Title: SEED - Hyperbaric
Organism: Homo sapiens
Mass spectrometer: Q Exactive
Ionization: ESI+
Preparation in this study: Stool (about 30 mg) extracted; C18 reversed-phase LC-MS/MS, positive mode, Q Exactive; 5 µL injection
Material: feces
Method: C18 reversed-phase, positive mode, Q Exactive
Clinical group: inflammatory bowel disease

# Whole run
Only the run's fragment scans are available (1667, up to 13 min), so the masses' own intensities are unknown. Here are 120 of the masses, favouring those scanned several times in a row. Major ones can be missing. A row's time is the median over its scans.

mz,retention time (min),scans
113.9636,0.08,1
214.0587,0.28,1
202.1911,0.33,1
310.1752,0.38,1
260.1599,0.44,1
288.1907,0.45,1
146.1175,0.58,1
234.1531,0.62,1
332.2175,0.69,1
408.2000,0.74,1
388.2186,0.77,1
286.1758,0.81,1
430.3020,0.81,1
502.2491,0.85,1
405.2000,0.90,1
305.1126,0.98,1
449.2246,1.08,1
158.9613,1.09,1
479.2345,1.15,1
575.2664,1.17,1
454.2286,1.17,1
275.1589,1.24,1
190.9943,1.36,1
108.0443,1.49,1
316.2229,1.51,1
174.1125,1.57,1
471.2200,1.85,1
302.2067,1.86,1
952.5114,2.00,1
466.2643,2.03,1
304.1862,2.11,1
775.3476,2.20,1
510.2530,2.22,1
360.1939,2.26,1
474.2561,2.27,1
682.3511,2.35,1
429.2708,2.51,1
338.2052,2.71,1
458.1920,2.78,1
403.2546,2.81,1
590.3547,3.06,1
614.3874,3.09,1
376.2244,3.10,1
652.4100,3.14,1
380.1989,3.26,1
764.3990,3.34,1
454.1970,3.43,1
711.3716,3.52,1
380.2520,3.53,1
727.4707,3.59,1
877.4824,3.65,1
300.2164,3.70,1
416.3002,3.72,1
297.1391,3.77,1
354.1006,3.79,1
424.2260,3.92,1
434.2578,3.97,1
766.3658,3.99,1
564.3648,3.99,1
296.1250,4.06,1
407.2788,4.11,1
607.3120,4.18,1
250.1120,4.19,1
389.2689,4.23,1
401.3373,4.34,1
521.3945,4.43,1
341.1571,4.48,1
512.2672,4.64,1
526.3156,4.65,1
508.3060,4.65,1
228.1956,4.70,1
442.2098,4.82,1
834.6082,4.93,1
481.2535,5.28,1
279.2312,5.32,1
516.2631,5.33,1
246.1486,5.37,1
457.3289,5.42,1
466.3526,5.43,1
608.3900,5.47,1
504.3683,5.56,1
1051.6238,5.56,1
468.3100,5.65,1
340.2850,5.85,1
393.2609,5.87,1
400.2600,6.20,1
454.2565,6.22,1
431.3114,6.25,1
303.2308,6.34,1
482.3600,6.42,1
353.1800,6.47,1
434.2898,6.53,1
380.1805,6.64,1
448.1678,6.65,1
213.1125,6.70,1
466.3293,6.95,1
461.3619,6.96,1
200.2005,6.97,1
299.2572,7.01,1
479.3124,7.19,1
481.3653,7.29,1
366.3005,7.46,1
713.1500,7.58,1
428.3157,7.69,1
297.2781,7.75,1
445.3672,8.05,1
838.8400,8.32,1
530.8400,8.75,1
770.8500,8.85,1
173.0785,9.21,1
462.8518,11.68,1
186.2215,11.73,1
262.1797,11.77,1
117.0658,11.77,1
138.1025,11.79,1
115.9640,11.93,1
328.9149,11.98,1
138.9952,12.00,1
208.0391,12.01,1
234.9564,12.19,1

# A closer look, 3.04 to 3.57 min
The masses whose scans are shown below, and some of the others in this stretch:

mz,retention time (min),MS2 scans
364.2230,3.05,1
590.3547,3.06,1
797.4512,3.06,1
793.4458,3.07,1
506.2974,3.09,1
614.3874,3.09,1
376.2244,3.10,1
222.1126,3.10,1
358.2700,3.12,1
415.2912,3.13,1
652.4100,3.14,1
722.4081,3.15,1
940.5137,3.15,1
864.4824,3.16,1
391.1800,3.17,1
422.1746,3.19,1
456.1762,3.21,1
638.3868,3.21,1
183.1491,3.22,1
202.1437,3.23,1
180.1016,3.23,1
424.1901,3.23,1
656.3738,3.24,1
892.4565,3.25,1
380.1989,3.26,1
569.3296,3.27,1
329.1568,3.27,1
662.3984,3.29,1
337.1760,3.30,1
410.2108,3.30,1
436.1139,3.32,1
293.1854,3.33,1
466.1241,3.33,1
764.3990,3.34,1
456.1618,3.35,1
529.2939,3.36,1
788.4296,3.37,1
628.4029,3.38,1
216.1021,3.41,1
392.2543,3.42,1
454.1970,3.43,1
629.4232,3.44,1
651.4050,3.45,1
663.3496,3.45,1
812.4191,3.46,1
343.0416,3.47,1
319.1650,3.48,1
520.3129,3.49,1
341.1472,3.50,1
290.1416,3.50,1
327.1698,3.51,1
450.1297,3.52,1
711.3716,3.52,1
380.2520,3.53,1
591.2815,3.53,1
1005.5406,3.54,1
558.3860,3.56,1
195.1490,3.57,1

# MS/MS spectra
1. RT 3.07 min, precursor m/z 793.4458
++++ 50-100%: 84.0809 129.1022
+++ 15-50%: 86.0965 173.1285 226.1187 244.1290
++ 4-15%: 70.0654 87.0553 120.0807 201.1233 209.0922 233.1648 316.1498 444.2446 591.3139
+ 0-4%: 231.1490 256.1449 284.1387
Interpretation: Likely formula C37H60N8O11 ([M+H]+, ion C37H61N8O11+).
Peaks:
316.1498 = C13H22N3O6+
244.1290 = C10H18N3O4+
233.1648 = C14H21N2O+
226.1187 = C10H16N3O3+
209.0922 = C10H13N2O3+
201.1233 = C9H17N2O3+
173.1285 = C8H17N2O2+
129.1022 = C6H13N2O+
120.0807 = C8H10N+
87.0553 = C3H7N2O+
86.0965 = C5H12N+
84.0809 = C5H10N+
70.0654 = C4H8N+

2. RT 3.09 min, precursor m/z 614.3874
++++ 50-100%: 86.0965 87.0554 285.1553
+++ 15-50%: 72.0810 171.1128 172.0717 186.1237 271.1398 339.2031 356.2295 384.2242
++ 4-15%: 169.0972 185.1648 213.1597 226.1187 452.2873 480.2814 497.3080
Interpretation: Likely formula C28H51N7O8 ([M+H]+, ion C28H52N7O8+). Likely class: Polypeptides.
Peaks:
497.3080 = C23H41N6O6+
480.2814 = C23H38N5O6+
452.2873 = C22H38N5O5+
384.2242 = C17H30N5O5+
339.2031 = C16H27N4O4+
226.1187 = C10H16N3O3+
213.1597 = C11H21N2O2+
186.1237 = C8H16N3O2+
185.1648 = C10H21N2O+
172.0717 = C6H10N3O3+
171.1128 = C8H15N2O2+
169.0972 = C8H13N2O2+
87.0554 = C3H7N2O+
86.0965 = C5H12N+
72.0810 = C4H10N+

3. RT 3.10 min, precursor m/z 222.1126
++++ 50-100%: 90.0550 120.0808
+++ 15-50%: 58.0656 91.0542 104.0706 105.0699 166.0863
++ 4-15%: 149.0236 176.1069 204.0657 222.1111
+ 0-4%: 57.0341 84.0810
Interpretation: [M+H]+ of C12H15NO3; a weak lead is 3-phenyl-2-(propanoylamino)propanoic acid, CCC(=O)NC(Cc1ccccc1)C(=O)O or something close to it.
Structure candidates for C12H15NO3 [M+H]+, most likely first:
3-phenyl-2-(propanoylamino)propanoic acid, CCC(=O)NC(Cc1ccccc1)C(=O)O, p=0.26
something else, p=0.74
Peaks:
222.1111 = C12H16NO3+ (precursor)
176.1069 = C11H14NO+
166.0863 = C9H12NO2+
149.0236 = C8H5O3+
120.0808 = C8H10N+
105.0699 = C8H9+
104.0706 = C4H10NO2+
91.0542 = C7H7+
90.0550 = C3H8NO2+
58.0656 = C3H8N+

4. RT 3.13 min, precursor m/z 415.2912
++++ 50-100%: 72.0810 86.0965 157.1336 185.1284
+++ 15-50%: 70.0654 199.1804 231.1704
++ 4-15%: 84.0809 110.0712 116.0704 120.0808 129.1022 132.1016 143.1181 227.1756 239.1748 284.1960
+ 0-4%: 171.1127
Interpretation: Likely formula C20H38N4O5 ([M+H]+, ion C20H39N4O5+).
Structure candidates for C20H38N4O5 [M+H]+, most likely first:
CCC(C)C(NC(=O)C(NC(=O)C(NC(=O)C(C)N)C(C)CC)C(C)C)C(=O)O (in silico), p=0.07
CCC(C)C(NC(=O)C(C)N)C(=O)NC(C(=O)NC(CC(C)C)C(=O)O)C(C)C (in silico), p=0.03
something else, p=0.90
Peaks:
284.1960 = C14H26N3O3+
239.1748 = C13H23N2O2+
231.1704 = C11H23N2O3+
227.1756 = C12H23N2O2+
199.1804 = C11H23N2O+
185.1284 = C9H17N2O2+
157.1336 = C8H17N2O+
143.1181 = C7H15N2O+
132.1016 = C6H14NO2+
129.1022 = C6H13N2O+
120.0808 = C8H10N+
116.0704 = C5H10NO2+
110.0712 = C5H8N3+
86.0965 = C5H12N+
84.0809 = C5H10N+
72.0810 = C4H10N+
70.0654 = C4H8N+

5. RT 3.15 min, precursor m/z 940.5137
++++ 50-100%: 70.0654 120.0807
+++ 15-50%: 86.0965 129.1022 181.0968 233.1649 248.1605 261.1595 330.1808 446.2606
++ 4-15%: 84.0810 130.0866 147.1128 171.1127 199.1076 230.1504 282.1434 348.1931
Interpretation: Ion formula C46H70N9O12+; adduct and structure open. Likely class: Polypeptides.
Peaks:
330.1808 = C18H24N3O3+
261.1595 = C15H21N2O2+
248.1605 = C10H22N3O4+
233.1649 = C14H21N2O+
230.1504 = C10H20N3O3+
199.1076 = C9H15N2O3+
181.0968 = C9H13N2O2+
171.1127 = C8H15N2O2+
147.1128 = C6H15N2O2+
130.0866 = C6H12NO2+
129.1022 = C6H13N2O+
120.0807 = C8H10N+
86.0965 = C5H12N+
84.0810 = C5H10N+
70.0654 = C4H8N+

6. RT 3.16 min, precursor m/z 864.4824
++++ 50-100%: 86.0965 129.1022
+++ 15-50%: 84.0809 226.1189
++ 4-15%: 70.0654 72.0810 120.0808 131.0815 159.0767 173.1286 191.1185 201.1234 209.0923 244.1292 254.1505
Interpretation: Best ion formula, uncertain: C40H66N9O12+.
Peaks:
254.1505 = C12H20N3O3+
244.1292 = C10H18N3O4+
226.1189 = C10H16N3O3+
209.0923 = C10H13N2O3+
201.1234 = C9H17N2O3+
191.1185 = C11H15N2O+
173.1286 = C8H17N2O2+
159.0767 = C6H11N2O3+
131.0815 = C5H11N2O2+
129.1022 = C6H13N2O+
120.0808 = C8H10N+
86.0965 = C5H12N+
84.0809 = C5H10N+
72.0810 = C4H10N+
70.0654 = C4H8N+

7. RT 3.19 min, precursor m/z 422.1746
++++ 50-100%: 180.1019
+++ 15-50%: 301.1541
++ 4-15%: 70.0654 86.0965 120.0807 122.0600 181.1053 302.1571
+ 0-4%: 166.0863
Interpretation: Best ion formula, uncertain: C20H28N3O5S+.
Peaks:
301.1541 = C17H21N2O3+
180.1019 = C10H14NO2+
122.0600 = C7H8NO+
120.0807 = C8H10N+
86.0965 = C5H12N+
70.0654 = C4H8N+

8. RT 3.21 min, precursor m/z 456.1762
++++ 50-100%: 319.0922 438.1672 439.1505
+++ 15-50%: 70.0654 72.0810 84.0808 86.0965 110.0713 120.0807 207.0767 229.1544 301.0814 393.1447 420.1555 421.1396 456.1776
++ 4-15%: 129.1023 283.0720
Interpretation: Ion formula C23H26N3O7+; adduct and structure open.
Structure candidates for C23H25N3O7 [M+H]+, most likely first:
CN(C)c1ccc(O)c2c(O)c3c(cc12)CC1C(N(C)C)C(=O)C(C(N)=O)=C(O)C1(O)C3=O, p=0.12
NC(=O)C1=C(O)C2(O)C(=O)C3=C(O)c4c(O)ccc(N5CCCC5)c4CC3CC2C(N)C1=O, p=0.07
something else, p=0.81
Peaks:
456.1776 = C23H26N3O7+ (precursor)
439.1505 = C23H23N2O7+
438.1672 = C23H24N3O6+
421.1396 = C23H21N2O6+
420.1555 = C23H22N3O5+
393.1447 = C22H21N2O5+
319.0922 = C15H15N2O6+
301.0814 = C15H13N2O5+
283.0720 = C15H11N2O4+
207.0767 = C10H11N2O3+
129.1023 = C6H13N2O+
120.0807 = C8H10N+
110.0713 = C5H8N3+
86.0965 = C5H12N+
84.0808 = C5H10N+
72.0810 = C4H10N+
70.0654 = C4H8N+

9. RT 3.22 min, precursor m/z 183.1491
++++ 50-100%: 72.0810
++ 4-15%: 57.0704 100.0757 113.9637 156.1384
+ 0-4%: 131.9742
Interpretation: Ion formula C10H19N2O+; adduct and structure open.
Peaks:
156.1384 = C9H18NO+
100.0757 = C5H10NO+
72.0810 = C4H10N+
57.0704 = C4H9+

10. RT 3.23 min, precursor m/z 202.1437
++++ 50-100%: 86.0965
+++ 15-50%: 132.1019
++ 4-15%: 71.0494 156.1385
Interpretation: Likely formula C10H19NO3 ([M+H]+, ion C10H20NO3+). Likely class: Carboxylic acids and derivatives.
Peaks:
156.1385 = C9H18NO+
132.1019 = C6H14NO2+
86.0965 = C5H12N+
71.0494 = C4H7O+

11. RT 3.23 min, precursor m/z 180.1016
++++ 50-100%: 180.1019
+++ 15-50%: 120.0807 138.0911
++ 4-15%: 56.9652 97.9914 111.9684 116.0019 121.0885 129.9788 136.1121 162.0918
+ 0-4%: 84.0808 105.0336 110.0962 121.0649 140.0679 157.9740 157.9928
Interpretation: Ion formula C10H14NO2+; adduct and structure open. May be an in-source fragment.
Peaks:
180.1019 = C10H14NO2+ (precursor)
162.0918 = C10H12NO+
138.0911 = C8H12NO+
136.1121 = C9H14N+
121.0885 = C8H11N+•
121.0649 = C8H9O+
120.0807 = C8H10N+
110.0962 = C7H12N+
105.0336 = C7H5O+
84.0808 = C5H10N+

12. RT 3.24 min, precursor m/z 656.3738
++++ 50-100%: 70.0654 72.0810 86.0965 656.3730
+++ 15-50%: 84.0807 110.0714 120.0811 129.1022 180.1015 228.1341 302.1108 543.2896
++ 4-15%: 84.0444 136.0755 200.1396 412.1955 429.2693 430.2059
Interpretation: Small ions: 136.0755 C8H10NO+, 129.1022 C6H13N2O+, 120.0811 C8H10N+, 110.0714 C5H8N3+, 86.0965 C5H12N+, 84.0807 C5H10N+, 84.0444 C4H6NO+, 72.0810 C4H10N+, 70.0654 C4H8N+. Possible markers: 120.0811 (phenylalanine immonium), 110.0714 (histidine immonium), 86.0965 (leucine or isoleucine immonium). Candidate ion formulas, none certain: C32H54N3O11+, score 0.10. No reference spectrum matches.

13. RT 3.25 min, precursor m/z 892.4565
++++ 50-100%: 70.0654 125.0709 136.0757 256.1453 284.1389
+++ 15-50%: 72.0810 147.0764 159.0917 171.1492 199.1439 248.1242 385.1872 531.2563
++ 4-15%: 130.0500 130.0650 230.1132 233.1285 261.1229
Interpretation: Likely CC(C)C(N)C(=O)NC(C(=O)NC(Cc1ccc(O)cc1)C(=O)N1CCCC1C(=O)NC(Cc1c[nH]c2ccccc12)C(=O)NC(C(=O)NC(CCC(N)=O)C(=O)O)C(C)O)C(C)C or a close isomer (C44H61N9O11, [M+H]+). Likely class: Polypeptides.
Peaks:
284.1389 = C16H18N3O2+
261.1229 = C14H17N2O3+
256.1453 = C15H18N3O+
248.1242 = C9H18N3O5+
233.1285 = C13H17N2O2+
230.1132 = C9H16N3O4+
199.1439 = C10H19N2O2+
171.1492 = C9H19N2O+
159.0917 = C10H11N2+
147.0764 = C5H11N2O3+
136.0757 = C8H10NO+
130.0650 = C9H8N+
130.0500 = C5H8NO3+
125.0709 = C6H9N2O+
72.0810 = C4H10N+
70.0654 = C4H8N+

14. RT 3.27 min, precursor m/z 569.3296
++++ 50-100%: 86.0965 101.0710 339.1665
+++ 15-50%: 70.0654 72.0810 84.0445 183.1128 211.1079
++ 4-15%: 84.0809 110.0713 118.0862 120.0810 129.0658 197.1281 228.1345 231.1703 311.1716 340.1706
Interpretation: Likely formula C26H44N6O8 ([M+H]+, ion C26H45N6O8+).
Structure candidates for C26H44N6O8 [M+H]+, most likely first:
CCC(C)C(NC(=O)C(CCC(N)=O)NC(=O)C(NC(=O)C1CCC(=O)N1)C(C)C)C(=O)NC(C(=O)O)C(C)C (in silico), p=0.06
CC(C)CC(NC(=O)C(CCC(N)=O)NC(=O)C(NC(=O)C1CCC(=O)N1)C(C)C)C(=O)NC(C(=O)O)C(C)C (in silico), p=0.05
something else, p=0.89
Peaks:
339.1665 = C15H23N4O5+
311.1716 = C14H23N4O4+
231.1703 = C11H23N2O3+
228.1345 = C10H18N3O3+
211.1079 = C10H15N2O3+
197.1281 = C10H17N2O2+
183.1128 = C9H15N2O2+
129.0658 = C5H9N2O2+
120.0810 = C8H10N+
118.0862 = C5H12NO2+
110.0713 = C5H8N3+
101.0710 = C4H9N2O+
86.0965 = C5H12N+
84.0809 = C5H10N+
84.0445 = C4H6NO+
72.0810 = C4H10N+
70.0654 = C4H8N+

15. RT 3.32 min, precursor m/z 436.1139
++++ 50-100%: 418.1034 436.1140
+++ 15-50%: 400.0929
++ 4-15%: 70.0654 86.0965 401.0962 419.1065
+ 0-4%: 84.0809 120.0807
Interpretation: Level 4: C22H17N3O7 | [M+H]+.
Peaks:
436.1140 = C22H18N3O7+ (precursor)
418.1034 = C22H16N3O6+
400.0929 = C22H14N3O5+
120.0807 = C8H10N+
70.0654 = C4H8N+

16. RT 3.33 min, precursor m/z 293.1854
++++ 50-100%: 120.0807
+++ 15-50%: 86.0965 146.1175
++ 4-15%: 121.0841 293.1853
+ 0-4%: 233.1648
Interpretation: Likely formula C16H24N2O3 ([M+H]+, ion C16H25N2O3+).
Structure candidates for C16H24N2O3 [M+H]+, most likely first:
COC(=O)C(CC(C)C)NC(=O)C(N)Cc1ccccc1, p=0.46
COC(=O)C(Cc1ccccc1)NC(=O)C(N)CC(C)C, p=0.07
CCC(C)C(NC(=O)C(N)Cc1ccccc1)C(=O)OC (in silico), p=0.03
something else, p=0.44
Peaks:
293.1853 = C16H25N2O3+ (precursor)
146.1175 = C7H16NO2+
120.0807 = C8H10N+
86.0965 = C5H12N+

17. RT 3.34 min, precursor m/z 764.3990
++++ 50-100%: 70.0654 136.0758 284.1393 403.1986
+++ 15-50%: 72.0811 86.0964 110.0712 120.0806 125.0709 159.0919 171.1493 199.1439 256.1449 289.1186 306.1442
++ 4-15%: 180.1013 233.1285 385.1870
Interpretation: Likely CC(C)C(N)C(=O)NC(C(=O)NC(Cc1ccc(O)cc1)C(=O)N1CCCC1C(=O)NC(Cc1c[nH]c2ccccc12)C(=O)NC(C(=O)O)C(C)O)C(C)C or a close isomer (C39H53N7O9, [M+H]+).
Peaks:
403.1986 = C20H27N4O5+
306.1442 = C15H20N3O4+
284.1393 = C16H18N3O2+
256.1449 = C15H18N3O+
233.1285 = C13H17N2O2+
199.1439 = C10H19N2O2+
180.1013 = C10H14NO2+
171.1493 = C9H19N2O+
159.0919 = C10H11N2+
136.0758 = C8H10NO+
125.0709 = C6H9N2O+
120.0806 = C8H10N+
110.0712 = C5H8N3+
86.0964 = C5H12N+
72.0811 = C4H10N+
70.0654 = C4H8N+

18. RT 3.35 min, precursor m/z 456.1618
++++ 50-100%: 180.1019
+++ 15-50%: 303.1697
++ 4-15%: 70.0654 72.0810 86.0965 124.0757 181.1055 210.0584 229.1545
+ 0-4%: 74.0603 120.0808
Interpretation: Small ions: 124.0757 C7H10NO+, 86.0965 C5H12N+, 72.0810 C4H10N+, 70.0654 C4H8N+. Candidate ion formulas, none certain: C20H30N3O5S2+, score 0.46; C19H26N3O10+, score 0.11. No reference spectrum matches.

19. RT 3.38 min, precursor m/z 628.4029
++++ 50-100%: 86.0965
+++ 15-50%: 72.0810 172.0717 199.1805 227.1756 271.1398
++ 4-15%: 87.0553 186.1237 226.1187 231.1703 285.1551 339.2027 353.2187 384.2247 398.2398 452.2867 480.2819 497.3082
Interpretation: Likely formula C29H53N7O8 ([M+H]+, ion C29H54N7O8+).
Peaks:
497.3082 = C23H41N6O6+
480.2819 = C23H38N5O6+
452.2867 = C22H38N5O5+
398.2398 = C18H32N5O5+
384.2247 = C17H30N5O5+
353.2187 = C17H29N4O4+
231.1703 = C11H23N2O3+
227.1756 = C12H23N2O2+
226.1187 = C10H16N3O3+
199.1805 = C11H23N2O+
186.1237 = C8H16N3O2+
172.0717 = C6H10N3O3+
87.0553 = C3H7N2O+
86.0965 = C5H12N+
72.0810 = C4H10N+

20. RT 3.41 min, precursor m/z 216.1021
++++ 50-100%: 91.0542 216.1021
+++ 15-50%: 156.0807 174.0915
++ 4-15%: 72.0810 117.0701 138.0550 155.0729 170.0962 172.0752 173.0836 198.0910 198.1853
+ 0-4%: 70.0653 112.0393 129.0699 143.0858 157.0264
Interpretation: Ion formula C13H14NO2+; adduct and structure open.
Peaks:
216.1021 = C13H14NO2+ (precursor)
198.0910 = C13H12NO+
174.0915 = C11H12NO+
173.0836 = C11H11NO+•
172.0752 = C11H10NO+
170.0962 = C12H12N+
156.0807 = C11H10N+
155.0729 = C11H9N+•
143.0858 = C11H11+
138.0550 = C7H8NO2+
129.0699 = C10H9+
117.0701 = C9H9+
112.0393 = C5H6NO2+
91.0542 = C7H7+
70.0653 = C4H8N+

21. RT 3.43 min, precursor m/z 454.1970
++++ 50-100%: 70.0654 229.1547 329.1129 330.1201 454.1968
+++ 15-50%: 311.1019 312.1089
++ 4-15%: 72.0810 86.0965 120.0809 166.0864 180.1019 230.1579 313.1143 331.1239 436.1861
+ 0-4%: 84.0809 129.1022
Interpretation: Small ions: 120.0809 C8H10N+, 86.0965 C5H12N+, 70.0654 C4H8N+. Possible markers: 70.0654 (proline immonium). No formula scored well. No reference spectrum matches.

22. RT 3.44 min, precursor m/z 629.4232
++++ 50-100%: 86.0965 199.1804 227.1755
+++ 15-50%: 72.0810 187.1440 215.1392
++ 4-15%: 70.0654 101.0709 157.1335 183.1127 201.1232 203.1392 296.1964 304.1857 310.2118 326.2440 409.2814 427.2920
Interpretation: Likely formula C30H56N6O8 ([M+H]+, ion C30H57N6O8+).
Peaks:
427.2920 = C21H39N4O5+
326.2440 = C17H32N3O3+
310.2118 = C16H28N3O3+
296.1964 = C15H26N3O3+
227.1755 = C12H23N2O2+
215.1392 = C10H19N2O3+
203.1392 = C9H19N2O3+
201.1232 = C9H17N2O3+
199.1804 = C11H23N2O+
187.1440 = C9H19N2O2+
183.1127 = C9H15N2O2+
157.1335 = C8H17N2O+
101.0709 = C4H9N2O+
86.0965 = C5H12N+
72.0810 = C4H10N+
70.0654 = C4H8N+

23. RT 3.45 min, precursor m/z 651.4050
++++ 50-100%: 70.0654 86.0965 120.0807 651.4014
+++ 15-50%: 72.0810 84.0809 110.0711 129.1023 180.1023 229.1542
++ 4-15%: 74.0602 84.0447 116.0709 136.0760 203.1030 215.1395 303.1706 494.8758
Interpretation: Appears at about the same time as scan 22, and together they fit one molecule, C30H56N6O8, as [M+H]+ there and [M+Na]+ here. That would make the ion C30H56N6NaO8+.
Peaks:
651.4014 = C30H56N6NaO8+ (precursor)
303.1706 = C17H23N2O3+
229.1542 = C11H21N2O3+
215.1395 = C10H19N2O3+
180.1023 = C10H14NO2+
136.0760 = C8H10NO+
129.1023 = C6H13N2O+
120.0807 = C8H10N+
116.0709 = C5H10NO2+
110.0711 = C5H8N3+
86.0965 = C5H12N+
84.0809 = C5H10N+
84.0447 = C4H6NO+
74.0602 = C3H8NO+
72.0810 = C4H10N+
70.0654 = C4H8N+

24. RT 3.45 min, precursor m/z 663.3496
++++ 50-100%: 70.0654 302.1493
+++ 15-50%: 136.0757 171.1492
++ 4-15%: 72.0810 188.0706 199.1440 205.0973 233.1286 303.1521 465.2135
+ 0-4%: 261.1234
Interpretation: Likely formula C35H46N6O7 ([M+H]+, ion C35H47N6O7+). Likely class: Polypeptides.
Structure candidates for C35H46N6O7 [M+H]+, most likely first:
Tynorphin, CC(C)C(N)C(=O)NC(C(=O)NC(Cc1ccc(O)cc1)C(=O)N1CCCC1C(=O)NC(Cc1c[nH]c2ccccc12)C(=O)O)C(C)C, p=0.48
something else, p=0.52
Peaks:
465.2135 = C25H29N4O5+
302.1493 = C16H20N3O3+
233.1286 = C13H17N2O2+
205.0973 = C11H13N2O2+
199.1440 = C10H19N2O2+
188.0706 = C11H10NO2+
171.1492 = C9H19N2O+
136.0757 = C8H10NO+
72.0810 = C4H10N+
70.0654 = C4H8N+

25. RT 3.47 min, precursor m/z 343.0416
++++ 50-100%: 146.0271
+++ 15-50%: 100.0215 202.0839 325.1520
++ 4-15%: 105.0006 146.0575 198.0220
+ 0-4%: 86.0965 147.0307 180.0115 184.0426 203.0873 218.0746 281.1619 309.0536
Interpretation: Candidate ion formulas, none certain: C13H15N2O5S2+, score 0.61. The first would be C13H14N2O5S2 as [M+H]+. Under C13H15N2O5S2+: peaks explained: 198.0220 C8H8NO3S+, 146.0271 C5H8NO2S+, 105.0006 C3H5O2S+, 100.0215 C4H6NS+. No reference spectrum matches.

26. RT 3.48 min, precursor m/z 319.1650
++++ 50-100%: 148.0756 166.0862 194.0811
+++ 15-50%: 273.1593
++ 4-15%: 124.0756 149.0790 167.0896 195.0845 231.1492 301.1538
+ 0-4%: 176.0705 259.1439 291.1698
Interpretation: Likely formula C17H22N2O4 ([M+H]+, ion C17H23N2O4+).
Peaks:
301.1538 = C17H21N2O3+
273.1593 = C16H21N2O2+
231.1492 = C14H19N2O+
194.0811 = C10H12NO3+
166.0862 = C9H12NO2+
148.0756 = C9H10NO+
124.0756 = C7H10NO+

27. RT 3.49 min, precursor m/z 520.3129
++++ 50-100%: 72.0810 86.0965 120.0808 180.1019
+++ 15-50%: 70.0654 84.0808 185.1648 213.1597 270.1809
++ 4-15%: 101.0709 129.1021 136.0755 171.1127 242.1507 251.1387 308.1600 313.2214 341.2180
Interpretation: Likely formula C26H41N5O6 ([M+H]+, ion C26H42N5O6+).
Peaks:
341.2180 = C16H29N4O4+
308.1600 = C15H22N3O4+
270.1809 = C13H24N3O3+
251.1387 = C13H19N2O3+
242.1507 = C11H20N3O3+
213.1597 = C11H21N2O2+
185.1648 = C10H21N2O+
180.1019 = C10H14NO2+
171.1127 = C8H15N2O2+
136.0755 = C8H10NO+
129.1021 = C6H13N2O+
120.0808 = C8H10N+
101.0709 = C4H9N2O+
86.0965 = C5H12N+
84.0808 = C5H10N+
72.0810 = C4H10N+
70.0654 = C4H8N+

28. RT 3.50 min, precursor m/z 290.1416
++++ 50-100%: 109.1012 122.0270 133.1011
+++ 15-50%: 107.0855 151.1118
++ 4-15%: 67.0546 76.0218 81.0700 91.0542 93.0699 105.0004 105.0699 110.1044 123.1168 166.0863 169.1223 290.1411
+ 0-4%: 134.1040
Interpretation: Likely formula C13H23NO4S ([M+H]+, ion C13H24NO4S+).
Peaks:
290.1411 = C13H24NO4S+ (precursor)
169.1223 = C10H17O2+
166.0863 = C9H12NO2+
151.1118 = C10H15O+
133.1011 = C10H13+
123.1168 = C9H15+
122.0270 = C3H8NO2S+
109.1012 = C8H13+
107.0855 = C8H11+
105.0699 = C8H9+
105.0004 = C3H5O2S+
93.0699 = C7H9+
91.0542 = C7H7+
81.0700 = C6H9+
76.0218 = C2H6NS+
67.0546 = C5H7+

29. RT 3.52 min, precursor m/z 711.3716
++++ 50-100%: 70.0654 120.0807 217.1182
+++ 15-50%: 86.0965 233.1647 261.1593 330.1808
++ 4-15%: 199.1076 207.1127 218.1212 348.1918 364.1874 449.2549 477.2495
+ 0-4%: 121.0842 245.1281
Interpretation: Likely formula C36H50N6O9 ([M+H]+, ion C36H51N6O9+).
Peaks:
364.1874 = C18H26N3O5+
348.1918 = C18H26N3O4+
330.1808 = C18H24N3O3+
261.1593 = C15H21N2O2+
233.1647 = C14H21N2O+
217.1182 = C9H17N2O4+
207.1127 = C11H15N2O2+
199.1076 = C9H15N2O3+
120.0807 = C8H10N+
86.0965 = C5H12N+
70.0654 = C4H8N+

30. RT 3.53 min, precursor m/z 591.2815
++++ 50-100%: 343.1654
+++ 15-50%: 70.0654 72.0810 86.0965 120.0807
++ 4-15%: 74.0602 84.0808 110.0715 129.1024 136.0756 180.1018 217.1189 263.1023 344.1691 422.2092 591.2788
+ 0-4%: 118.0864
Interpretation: Small ions: 136.0756 C8H10NO+, 129.1024 C6H13N2O+, 120.0807 C8H10N+, 110.0715 C5H8N3+, 86.0965 C5H12N+, 84.0808 C5H10N+, 72.0810 C4H10N+, 70.0654 C4H8N+. Possible markers: 120.0807 (phenylalanine immonium), 86.0965 (leucine or isoleucine immonium), 70.0654 (proline immonium). No formula scored well. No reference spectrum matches.

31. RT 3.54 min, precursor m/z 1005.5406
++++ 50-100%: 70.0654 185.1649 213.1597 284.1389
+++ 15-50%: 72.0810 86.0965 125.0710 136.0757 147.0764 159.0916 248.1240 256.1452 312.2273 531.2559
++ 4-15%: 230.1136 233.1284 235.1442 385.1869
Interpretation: Likely formula C50H72N10O12 ([M+H]+, ion C50H73N10O12+). Likely class: Polypeptides.
Structure candidates for C50H72N10O12 [M+H]+, most likely first:
CC(C)CC(N)C(=O)NC(C(=O)NC(C(=O)NC(Cc1ccc(O)cc1)C(=O)N1CCCC1C(=O)NC(Cc1c[nH]c2ccccc12)C(=O)NC(C(=O)NC(CCC(N)=O)C(=O)O)C(C)O)C(C)C)C(C)C (in silico), p=0.13
something else, p=0.87
Peaks:
312.2273 = C16H30N3O3+
284.1389 = C16H18N3O2+
256.1452 = C15H18N3O+
248.1240 = C9H18N3O5+
235.1442 = C13H19N2O2+
233.1284 = C13H17N2O2+
230.1136 = C9H16N3O4+
213.1597 = C11H21N2O2+
185.1649 = C10H21N2O+
159.0916 = C10H11N2+
147.0764 = C5H11N2O3+
136.0757 = C8H10NO+
125.0710 = C6H9N2O+
86.0965 = C5H12N+
72.0810 = C4H10N+
70.0654 = C4H8N+

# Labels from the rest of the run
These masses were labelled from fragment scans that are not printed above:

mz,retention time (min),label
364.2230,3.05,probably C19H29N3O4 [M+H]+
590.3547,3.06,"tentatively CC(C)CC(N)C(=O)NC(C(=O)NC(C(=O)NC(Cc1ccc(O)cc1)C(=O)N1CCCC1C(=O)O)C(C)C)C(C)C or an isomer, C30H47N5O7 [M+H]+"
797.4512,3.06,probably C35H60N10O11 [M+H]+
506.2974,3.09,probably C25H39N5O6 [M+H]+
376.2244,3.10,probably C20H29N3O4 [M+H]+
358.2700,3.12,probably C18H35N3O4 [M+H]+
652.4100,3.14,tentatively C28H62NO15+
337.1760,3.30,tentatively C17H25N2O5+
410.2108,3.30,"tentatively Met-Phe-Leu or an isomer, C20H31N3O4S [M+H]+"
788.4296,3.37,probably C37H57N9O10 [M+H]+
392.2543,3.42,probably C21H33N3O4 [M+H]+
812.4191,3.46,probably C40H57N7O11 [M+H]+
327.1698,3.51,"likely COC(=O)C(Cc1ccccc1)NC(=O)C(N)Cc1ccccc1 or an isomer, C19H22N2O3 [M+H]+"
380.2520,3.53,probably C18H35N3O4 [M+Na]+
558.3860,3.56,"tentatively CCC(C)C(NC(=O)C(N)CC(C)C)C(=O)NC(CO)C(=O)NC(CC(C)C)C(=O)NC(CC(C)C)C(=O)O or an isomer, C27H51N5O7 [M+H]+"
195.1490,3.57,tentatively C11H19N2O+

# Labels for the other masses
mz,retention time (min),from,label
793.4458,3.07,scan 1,probably C37H60N8O11 [M+H]+
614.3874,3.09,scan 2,probably C28H51N7O8 [M+H]+
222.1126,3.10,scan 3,"tentatively 3-phenyl-2-(propanoylamino)propanoic acid or an isomer, C12H15NO3 [M+H]+"
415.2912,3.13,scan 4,probably C20H38N4O5 [M+H]+
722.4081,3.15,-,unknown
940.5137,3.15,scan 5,C46H70N9O12+
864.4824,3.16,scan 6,tentatively C40H66N9O12+
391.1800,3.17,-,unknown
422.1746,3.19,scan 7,tentatively C20H28N3O5S+
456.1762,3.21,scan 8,C23H26N3O7+
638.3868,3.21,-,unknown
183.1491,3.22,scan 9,C10H19N2O+
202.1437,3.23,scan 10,probably C10H19NO3 [M+H]+
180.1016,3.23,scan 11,C10H14NO2+
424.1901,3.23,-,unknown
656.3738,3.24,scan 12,unknown
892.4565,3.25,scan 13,"likely CC(C)C(N)C(=O)NC(C(=O)NC(Cc1ccc(O)cc1)C(=O)N1CCCC1C(=O)NC(Cc1c[nH]c2ccccc12)C(=O)NC(C(=O)NC(CCC(N)=O)C(=O)O)C(C)O)C(C)C or an isomer, C44H61N9O11 [M+H]+"
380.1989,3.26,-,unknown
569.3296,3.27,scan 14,probably C26H44N6O8 [M+H]+
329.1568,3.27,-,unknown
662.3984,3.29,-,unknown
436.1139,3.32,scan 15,probably C22H17N3O7 [M+H]+
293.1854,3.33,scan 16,probably C16H24N2O3 [M+H]+
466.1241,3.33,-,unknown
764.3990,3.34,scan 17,"likely CC(C)C(N)C(=O)NC(C(=O)NC(Cc1ccc(O)cc1)C(=O)N1CCCC1C(=O)NC(Cc1c[nH]c2ccccc12)C(=O)NC(C(=O)O)C(C)O)C(C)C or an isomer, C39H53N7O9 [M+H]+"
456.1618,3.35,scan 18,unknown
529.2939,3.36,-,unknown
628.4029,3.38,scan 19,probably C29H53N7O8 [M+H]+
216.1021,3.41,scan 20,C13H14NO2+
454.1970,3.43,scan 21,unknown
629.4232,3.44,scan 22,probably C30H56N6O8 [M+H]+
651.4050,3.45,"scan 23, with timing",probably [M+Na]+ of the molecule that gives 629.4232 (C30H56N6O8)
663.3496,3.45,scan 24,probably C35H46N6O7 [M+H]+
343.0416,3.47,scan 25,unknown
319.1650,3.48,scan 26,probably C17H22N2O4 [M+H]+
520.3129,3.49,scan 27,probably C26H41N5O6 [M+H]+
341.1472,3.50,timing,probably [M+Na]+ of the molecule that gives 319.1650 (C17H22N2O4)
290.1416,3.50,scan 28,probably C13H23NO4S [M+H]+
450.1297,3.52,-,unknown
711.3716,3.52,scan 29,probably C36H50N6O9 [M+H]+
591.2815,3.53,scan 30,unknown
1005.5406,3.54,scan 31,probably C50H72N10O12 [M+H]+

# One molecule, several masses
- At 3.44 min, 2 masses probably come from one molecule, C30H56N6O8: 629.4232 [M+H]+ and 651.4050 [M+Na]+.
- At 3.48 min, 2 masses probably come from one molecule, C17H22N2O4: 319.1650 [M+H]+ and 341.1472 [M+Na]+.